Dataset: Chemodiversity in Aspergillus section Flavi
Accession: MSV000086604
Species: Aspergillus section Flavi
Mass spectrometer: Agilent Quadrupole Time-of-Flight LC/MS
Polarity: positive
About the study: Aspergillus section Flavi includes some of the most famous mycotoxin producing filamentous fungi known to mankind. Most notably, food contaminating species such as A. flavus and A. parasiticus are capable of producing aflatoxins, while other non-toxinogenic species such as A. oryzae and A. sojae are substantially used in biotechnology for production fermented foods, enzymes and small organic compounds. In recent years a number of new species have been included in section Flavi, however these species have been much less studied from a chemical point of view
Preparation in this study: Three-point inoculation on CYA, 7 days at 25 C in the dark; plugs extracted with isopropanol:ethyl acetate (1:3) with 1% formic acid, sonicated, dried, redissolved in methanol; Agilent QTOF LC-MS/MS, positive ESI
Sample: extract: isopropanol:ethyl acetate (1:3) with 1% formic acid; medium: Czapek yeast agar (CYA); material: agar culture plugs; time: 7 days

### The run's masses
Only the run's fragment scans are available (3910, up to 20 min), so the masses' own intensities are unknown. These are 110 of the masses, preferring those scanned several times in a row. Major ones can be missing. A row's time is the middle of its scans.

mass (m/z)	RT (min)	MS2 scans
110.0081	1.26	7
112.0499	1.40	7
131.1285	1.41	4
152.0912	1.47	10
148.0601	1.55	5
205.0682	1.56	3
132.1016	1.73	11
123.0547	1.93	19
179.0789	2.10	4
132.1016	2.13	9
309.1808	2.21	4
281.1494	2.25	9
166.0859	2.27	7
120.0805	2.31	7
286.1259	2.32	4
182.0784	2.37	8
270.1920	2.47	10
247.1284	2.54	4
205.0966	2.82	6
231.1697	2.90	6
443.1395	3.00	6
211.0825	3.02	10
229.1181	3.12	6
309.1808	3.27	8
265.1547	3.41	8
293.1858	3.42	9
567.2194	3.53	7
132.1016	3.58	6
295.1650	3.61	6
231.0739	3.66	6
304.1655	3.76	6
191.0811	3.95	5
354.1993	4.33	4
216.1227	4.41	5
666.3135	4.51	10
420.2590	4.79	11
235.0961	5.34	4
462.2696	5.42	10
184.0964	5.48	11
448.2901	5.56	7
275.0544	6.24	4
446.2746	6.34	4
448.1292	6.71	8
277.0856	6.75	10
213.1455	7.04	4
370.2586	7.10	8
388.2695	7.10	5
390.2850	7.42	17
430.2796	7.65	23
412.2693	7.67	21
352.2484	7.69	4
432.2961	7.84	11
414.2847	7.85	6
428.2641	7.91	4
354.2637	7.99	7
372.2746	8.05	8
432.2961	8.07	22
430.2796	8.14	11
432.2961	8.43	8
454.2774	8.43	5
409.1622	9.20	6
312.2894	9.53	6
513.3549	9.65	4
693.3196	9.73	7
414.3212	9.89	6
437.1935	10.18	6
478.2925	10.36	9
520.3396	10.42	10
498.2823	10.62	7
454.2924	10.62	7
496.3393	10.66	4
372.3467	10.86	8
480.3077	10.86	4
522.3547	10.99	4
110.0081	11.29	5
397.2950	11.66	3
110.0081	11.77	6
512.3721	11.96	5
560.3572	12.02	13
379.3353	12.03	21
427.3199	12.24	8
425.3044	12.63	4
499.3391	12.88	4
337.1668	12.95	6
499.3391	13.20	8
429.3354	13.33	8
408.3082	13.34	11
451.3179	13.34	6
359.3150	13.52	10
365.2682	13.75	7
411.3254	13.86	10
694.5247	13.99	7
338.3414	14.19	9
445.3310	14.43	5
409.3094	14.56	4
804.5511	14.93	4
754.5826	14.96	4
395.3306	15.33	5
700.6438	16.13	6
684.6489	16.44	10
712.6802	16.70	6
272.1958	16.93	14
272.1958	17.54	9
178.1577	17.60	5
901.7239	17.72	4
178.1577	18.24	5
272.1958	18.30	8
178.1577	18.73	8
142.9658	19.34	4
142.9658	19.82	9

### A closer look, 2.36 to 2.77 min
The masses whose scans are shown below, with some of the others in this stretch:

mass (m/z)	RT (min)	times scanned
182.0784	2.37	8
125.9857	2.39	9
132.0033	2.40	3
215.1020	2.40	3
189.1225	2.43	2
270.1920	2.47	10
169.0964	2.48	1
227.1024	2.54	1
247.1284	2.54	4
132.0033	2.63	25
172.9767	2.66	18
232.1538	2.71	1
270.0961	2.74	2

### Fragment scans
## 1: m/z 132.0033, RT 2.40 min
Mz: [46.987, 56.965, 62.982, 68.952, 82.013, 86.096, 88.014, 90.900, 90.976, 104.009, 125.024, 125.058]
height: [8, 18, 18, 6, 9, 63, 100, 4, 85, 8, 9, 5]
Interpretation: Reads as salt cluster ion (C3H4NO2Na2+). A better scan would help confirm this.

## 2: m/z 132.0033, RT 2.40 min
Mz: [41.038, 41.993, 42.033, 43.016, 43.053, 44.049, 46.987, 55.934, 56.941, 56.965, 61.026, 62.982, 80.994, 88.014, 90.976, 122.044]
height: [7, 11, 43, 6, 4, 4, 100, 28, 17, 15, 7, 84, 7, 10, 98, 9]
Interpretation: Reads as inorganic or metal-containing ion.

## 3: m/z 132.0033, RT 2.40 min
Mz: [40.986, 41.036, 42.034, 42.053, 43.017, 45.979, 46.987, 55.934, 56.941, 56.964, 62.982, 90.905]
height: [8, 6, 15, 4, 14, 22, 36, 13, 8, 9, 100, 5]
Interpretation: Reads as inorganic or metal-containing ion.

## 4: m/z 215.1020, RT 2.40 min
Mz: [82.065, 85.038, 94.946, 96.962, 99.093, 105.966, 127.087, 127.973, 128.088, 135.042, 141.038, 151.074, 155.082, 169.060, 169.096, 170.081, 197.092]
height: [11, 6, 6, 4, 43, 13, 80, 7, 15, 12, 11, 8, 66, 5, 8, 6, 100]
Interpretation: Ion C9H15N2O4+, likely [M+H]+ of C9H14N2O4; structure open. Likely class: Carboxylic acids and derivatives. A better scan would help confirm this.
Peak formulas, by exact mass:
  m/z 82.065 C5H8N+
  m/z 85.038 C3H5N2O+
  m/z 127.087 C6H11N2O+ (loss of C3H4O3)
  m/z 155.082 C7H11N2O2+ (loss of C2H4O2)
  m/z 169.060 C7H9N2O3+ (loss of C2H6O)
  m/z 169.096 C8H13N2O2+ (loss of CH2O2)
  m/z 170.081 C8H12NO3+ (loss of CH3NO)
  m/z 197.092 C9H13N2O3+ (loss of H2O)

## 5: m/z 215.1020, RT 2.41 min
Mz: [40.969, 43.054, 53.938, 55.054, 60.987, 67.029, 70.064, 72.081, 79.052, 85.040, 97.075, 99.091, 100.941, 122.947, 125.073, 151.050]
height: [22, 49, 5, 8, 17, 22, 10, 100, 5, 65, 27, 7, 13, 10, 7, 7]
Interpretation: Ion C9H15N2O4+, likely [M+H]+ of C9H14N2O4; structure open. Likely class: Carboxylic acids and derivatives.
Peak formulas, by exact mass:
  m/z 43.054 C3H7+
  m/z 55.054 C4H7+
  m/z 67.029 C3H3N2+
  m/z 70.064 C4H8N+
  m/z 72.081 C4H10N+
  m/z 85.040 C3H5N2O+
  m/z 97.075 C5H9N2+
  m/z 99.091 C5H11N2+
  m/z 151.050 C7H7N2O2+

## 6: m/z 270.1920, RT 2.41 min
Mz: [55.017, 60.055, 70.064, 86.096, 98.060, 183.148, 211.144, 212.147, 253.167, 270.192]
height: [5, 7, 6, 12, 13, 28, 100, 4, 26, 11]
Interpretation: Tentatively cyclo(L-Leu-Arg), CC(C)CC1NC(=O)C(CCCNC(=N)N)NC1=O or a related isomer (C12H23N5O2, [M+H]+). Likely class: Carboxylic acids and derivatives.
Peak formulas, by exact mass:
  m/z 55.017 C3H3O+
  m/z 70.064 C4H8N+
  m/z 86.096 C5H12N+
  m/z 98.060 C5H8NO+
  m/z 183.148 C10H19N2O+ (loss of C2H5N3O)
  m/z 211.144 C11H19N2O2+ (loss of CH5N3)
  m/z 270.192 C12H24N5O2+ (precursor)
Chance of each structure for C12H23N5O2 [M+H]+:
  36% cyclo(L-Leu-Arg), CC(C)CC1NC(=O)C(CCCNC(=N)N)NC1=O
  8% CCC(C)C1NC(=O)C(CCCNC(=N)N)NC1=O (in silico)
  56% none of these

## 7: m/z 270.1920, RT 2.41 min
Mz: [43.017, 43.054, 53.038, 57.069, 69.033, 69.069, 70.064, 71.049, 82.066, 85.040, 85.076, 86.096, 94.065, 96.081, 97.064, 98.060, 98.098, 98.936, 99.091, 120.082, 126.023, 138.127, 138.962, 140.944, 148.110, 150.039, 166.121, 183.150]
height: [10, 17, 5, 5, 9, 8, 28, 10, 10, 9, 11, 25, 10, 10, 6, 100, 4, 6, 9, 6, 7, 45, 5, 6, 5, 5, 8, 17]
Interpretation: Tentative composition C12H24N5O2+.
Peak formulas, by exact mass:
  m/z 43.054 C3H7+
  m/z 53.038 C4H5+
  m/z 57.069 C4H9+
  m/z 69.033 C4H5O+
  m/z 69.069 C5H9+
  m/z 70.064 C4H8N+
  m/z 71.049 C4H7O+
  m/z 82.066 C5H8N+
  m/z 85.076 C4H9N2+
  m/z 86.096 C5H12N+
  m/z 94.065 C6H8N+
  m/z 96.081 C6H10N+
  m/z 97.064 C6H9O+
  m/z 98.060 C5H8NO+
  m/z 99.091 C5H11N2+
  m/z 138.127 C9H16N+
  m/z 166.121 C10H16NO+
  m/z 183.150 C10H19N2O+ (loss of C2H5N3O)
Chance of each structure for C12H23N5O2 [M+H]+:
  39% cyclo(L-Leu-Arg), CC(C)CC1NC(=O)C(CCCNC(=N)N)NC1=O
  61% none of these

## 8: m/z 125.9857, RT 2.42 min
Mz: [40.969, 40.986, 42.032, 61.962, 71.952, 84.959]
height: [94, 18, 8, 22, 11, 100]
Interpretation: Reads as inorganic or metal-containing ion.

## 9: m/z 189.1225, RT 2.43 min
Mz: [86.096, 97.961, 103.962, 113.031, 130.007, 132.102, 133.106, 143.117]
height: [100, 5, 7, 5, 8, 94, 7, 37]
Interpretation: Ion C8H17N2O3+, likely [M+H]+ of C8H16N2O3; structure open. Likely class: Carboxylic acids and derivatives.
Peak formulas, by exact mass:
  m/z 86.096 C5H12N+
  m/z 132.102 C6H14NO2+ (loss of C2H3NO)
  m/z 143.117 C7H15N2O+ (loss of CH2O2)
Chance of each structure for C8H16N2O3 [M+H]+:
  15% Gly-Ile, CCC(C)C(NC(=O)CN)C(=O)O
  12% Gly-Leu, CC(C)CC(NC(=O)CN)C(=O)O
  73% none of these

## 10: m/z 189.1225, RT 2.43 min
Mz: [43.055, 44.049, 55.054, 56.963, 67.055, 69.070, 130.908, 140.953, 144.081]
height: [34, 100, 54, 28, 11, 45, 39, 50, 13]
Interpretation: Ion C8H17N2O3+, likely [M+H]+ of C8H16N2O3; structure open.
Peak formulas, by exact mass:
  m/z 43.055 C3H7+
  m/z 44.049 C2H6N+
  m/z 55.054 C4H7+
  m/z 67.055 C5H7+
  m/z 69.070 C5H9+

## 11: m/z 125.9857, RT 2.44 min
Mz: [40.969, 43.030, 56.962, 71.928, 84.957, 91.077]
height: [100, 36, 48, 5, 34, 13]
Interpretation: Reads as calcium adduct ion (CaC3H4NO2+).

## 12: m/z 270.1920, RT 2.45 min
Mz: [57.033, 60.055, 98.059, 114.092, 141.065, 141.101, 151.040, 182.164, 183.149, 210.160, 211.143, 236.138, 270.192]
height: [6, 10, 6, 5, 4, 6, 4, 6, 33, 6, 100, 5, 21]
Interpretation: Ion C12H24N5O2+, likely [M+H]+ of C12H23N5O2; structure open. Likely class: Carboxylic acids and derivatives.
Peak formulas, by exact mass:
  m/z 57.033 C3H5O+
  m/z 98.059 C5H8NO+
  m/z 114.092 C6H12NO+
  m/z 141.065 C6H9N2O2+
  m/z 182.164 C10H20N3+ (loss of C2H4N2O2)
  m/z 183.149 C10H19N2O+ (loss of C2H5N3O)
  m/z 210.160 C11H20N3O+ (loss of CH4N2O)
  m/z 211.143 C11H19N2O2+ (loss of CH5N3)
  m/z 270.192 C12H24N5O2+ (precursor)
Chance of each structure for C12H23N5O2 [M+H]+:
  39% cyclo(L-Leu-Arg), CC(C)CC1NC(=O)C(CCCNC(=N)N)NC1=O
  4% CCC(C)C1NC(=O)C(CCCNC(=N)N)NC1=O (in silico)
  57% none of these

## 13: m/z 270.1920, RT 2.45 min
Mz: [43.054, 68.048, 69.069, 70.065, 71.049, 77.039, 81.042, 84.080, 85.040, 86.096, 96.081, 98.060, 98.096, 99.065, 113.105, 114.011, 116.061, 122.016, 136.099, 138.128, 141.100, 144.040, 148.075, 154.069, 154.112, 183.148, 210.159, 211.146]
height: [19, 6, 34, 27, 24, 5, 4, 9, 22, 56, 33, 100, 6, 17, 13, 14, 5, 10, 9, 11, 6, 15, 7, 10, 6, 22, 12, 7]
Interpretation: Ion C12H24N5O2+, likely [M+H]+ of C12H23N5O2; structure open. Likely class: Carboxylic acids and derivatives. A better scan would help confirm this.
Peak formulas, by exact mass:
  m/z 43.054 C3H7+
  m/z 68.048 C4H6N+
  m/z 69.069 C5H9+
  m/z 70.065 C4H8N+
  m/z 71.049 C4H7O+
  m/z 77.039 C6H5+
  m/z 84.080 C5H10N+
  m/z 85.040 C3H5N2O+
  m/z 86.096 C5H12N+
  m/z 96.081 C6H10N+
  m/z 98.060 C5H8NO+
  m/z 98.096 C6H12N+
  m/z 138.128 C9H16N+
  m/z 148.075 C9H10NO+
  m/z 183.148 C10H19N2O+ (loss of C2H5N3O)
  m/z 210.159 C11H20N3O+ (loss of CH4N2O)
Chance of each structure for C12H23N5O2 [M+H]+:
  35% cyclo(L-Leu-Arg), CC(C)CC1NC(=O)C(CCCNC(=N)N)NC1=O
  4% CCC(C)C1NC(=O)C(CCCNC(=N)N)NC1=O (in silico)
  61% none of these

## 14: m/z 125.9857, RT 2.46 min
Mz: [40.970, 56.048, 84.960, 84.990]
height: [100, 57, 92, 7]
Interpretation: Reads as inorganic or metal-containing ion.

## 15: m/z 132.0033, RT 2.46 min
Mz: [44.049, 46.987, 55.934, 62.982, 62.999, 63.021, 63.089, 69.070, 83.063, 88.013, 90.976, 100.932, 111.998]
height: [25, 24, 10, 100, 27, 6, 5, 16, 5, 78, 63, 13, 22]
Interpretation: Reads as inorganic or metal-containing ion.

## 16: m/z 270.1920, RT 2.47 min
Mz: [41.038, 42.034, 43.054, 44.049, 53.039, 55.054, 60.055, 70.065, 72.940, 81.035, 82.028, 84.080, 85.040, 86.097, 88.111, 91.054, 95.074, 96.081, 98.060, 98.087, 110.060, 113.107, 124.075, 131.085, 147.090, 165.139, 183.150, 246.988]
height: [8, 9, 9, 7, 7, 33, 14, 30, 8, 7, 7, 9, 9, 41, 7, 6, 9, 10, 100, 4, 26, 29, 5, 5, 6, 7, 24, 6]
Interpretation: Tentatively cyclo(L-Leu-Arg), CC(C)CC1NC(=O)C(CCCNC(=N)N)NC1=O or a related isomer (C12H23N5O2, [M+H]+). Likely class: Carboxylic acids and derivatives. A better scan would help confirm this.
Peak formulas, by exact mass:
  m/z 41.038 C3H5+
  m/z 42.034 C2H4N+
  m/z 43.054 C3H7+
  m/z 44.049 C2H6N+
  m/z 53.039 C4H5+
  m/z 55.054 C4H7+
  m/z 70.065 C4H8N+
  m/z 82.028 C4H4NO+
  m/z 84.080 C5H10N+
  m/z 85.040 C3H5N2O+
  m/z 86.097 C5H12N+
  m/z 91.054 C7H7+
  m/z 96.081 C6H10N+
  m/z 98.060 C5H8NO+
  m/z 110.060 C6H8NO+
  m/z 113.107 C6H13N2+
  m/z 124.075 C7H10NO+
  m/z 183.150 C10H19N2O+ (loss of C2H5N3O)
Chance of each structure for C12H23N5O2 [M+H]+:
  39% cyclo(L-Leu-Arg), CC(C)CC1NC(=O)C(CCCNC(=N)N)NC1=O
  6% CCC(C)C1NC(=O)C(CCCNC(=N)N)NC1=O (in silico)
  55% none of these

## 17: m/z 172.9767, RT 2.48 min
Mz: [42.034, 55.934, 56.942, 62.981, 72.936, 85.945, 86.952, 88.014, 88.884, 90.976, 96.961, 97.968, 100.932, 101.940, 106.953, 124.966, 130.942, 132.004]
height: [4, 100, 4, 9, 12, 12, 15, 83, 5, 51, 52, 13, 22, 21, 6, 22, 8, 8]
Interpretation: Reads as inorganic or metal-containing ion.

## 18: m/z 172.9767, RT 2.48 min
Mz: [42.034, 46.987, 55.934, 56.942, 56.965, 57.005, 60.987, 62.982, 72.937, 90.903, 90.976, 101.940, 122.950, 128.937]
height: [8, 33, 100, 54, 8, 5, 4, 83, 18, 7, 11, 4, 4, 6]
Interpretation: Reads as inorganic or metal-containing ion.

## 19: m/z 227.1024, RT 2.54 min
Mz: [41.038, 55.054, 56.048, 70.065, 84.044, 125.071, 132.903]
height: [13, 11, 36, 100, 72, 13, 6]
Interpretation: Ion C10H15N2O4+, likely [M+H]+ of C10H14N2O4; structure open. Likely class: Carboxylic acids and derivatives.
Peak formulas, by exact mass:
  m/z 41.038 C3H5+
  m/z 55.054 C4H7+
  m/z 56.048 C3H6N+
  m/z 70.065 C4H8N+
  m/z 84.044 C4H6NO+
  m/z 125.071 C6H9N2O+
Chance of each structure for C10H14N2O4 [M+H]+:
  42% Cyclo(Pro-Glu), O=C(O)CCC1NC(=O)C2CCCN2C1=O
  58% none of these

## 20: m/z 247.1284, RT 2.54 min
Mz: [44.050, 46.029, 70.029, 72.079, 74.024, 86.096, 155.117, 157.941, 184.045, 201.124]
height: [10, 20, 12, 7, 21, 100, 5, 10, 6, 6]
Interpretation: Ion C10H19N2O5+, likely [M+H]+ of C10H18N2O5; structure open.
Peak formulas, by exact mass:
  m/z 44.050 C2H6N+
  m/z 46.029 CH4NO+
  m/z 70.029 C3H4NO+
  m/z 74.024 C2H4NO2+
  m/z 86.096 C5H12N+
  m/z 155.117 C8H15N2O+ (loss of C2H4O4)
  m/z 201.124 C9H17N2O3+ (loss of CH2O2)
Chance of each structure for C10H18N2O5 [M+H]+:
  50% beta-Aspartylleucine, CC(C)CC(NC(=O)CC(N)C(=O)O)C(=O)O
  50% none of these

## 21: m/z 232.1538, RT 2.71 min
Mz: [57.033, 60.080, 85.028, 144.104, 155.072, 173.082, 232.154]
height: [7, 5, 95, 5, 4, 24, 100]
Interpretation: Composition C11H22NO4+; not identified further. Likely class: Fatty Acyls. A better scan would help confirm this.
Peak formulas, by exact mass:
  m/z 57.033 C3H5O+
  m/z 60.080 C3H10N+
  m/z 85.028 C4H5O2+
  m/z 232.154 C11H22NO4+ (precursor)

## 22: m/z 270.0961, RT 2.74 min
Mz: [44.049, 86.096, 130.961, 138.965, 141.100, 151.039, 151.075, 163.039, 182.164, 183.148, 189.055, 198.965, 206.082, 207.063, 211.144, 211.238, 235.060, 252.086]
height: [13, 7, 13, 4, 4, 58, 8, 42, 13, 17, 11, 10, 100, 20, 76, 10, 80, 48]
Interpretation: Tentative composition C12H16NO6+. A better scan would help confirm this.

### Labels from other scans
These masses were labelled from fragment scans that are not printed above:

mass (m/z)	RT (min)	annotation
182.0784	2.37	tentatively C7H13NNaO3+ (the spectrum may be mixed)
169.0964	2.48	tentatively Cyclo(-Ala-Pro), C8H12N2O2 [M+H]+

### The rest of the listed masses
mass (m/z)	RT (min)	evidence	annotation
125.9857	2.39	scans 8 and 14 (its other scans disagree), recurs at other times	probably an inorganic or metal-containing ion (perhaps background, or a peak's tail)
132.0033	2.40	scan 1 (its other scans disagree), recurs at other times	probably a salt cluster ion (perhaps background, or a peak's tail)
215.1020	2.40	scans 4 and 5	probably C9H14N2O4 [M+H]+
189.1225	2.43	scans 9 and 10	probably C8H16N2O3 [M+H]+
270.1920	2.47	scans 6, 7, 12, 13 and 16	tentatively cyclo(L-Leu-Arg) or an isomer, C12H23N5O2 [M+H]+
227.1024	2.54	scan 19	probably C10H14N2O4 [M+H]+
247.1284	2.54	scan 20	probably C10H18N2O5 [M+H]+
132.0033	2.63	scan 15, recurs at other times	probably an inorganic or metal-containing ion (perhaps background, or a peak's tail)
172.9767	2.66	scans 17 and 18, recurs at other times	probably an inorganic or metal-containing ion (perhaps background, or a peak's tail)
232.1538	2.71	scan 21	probably C11H22NO4+
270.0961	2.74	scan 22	tentatively C12H16NO6+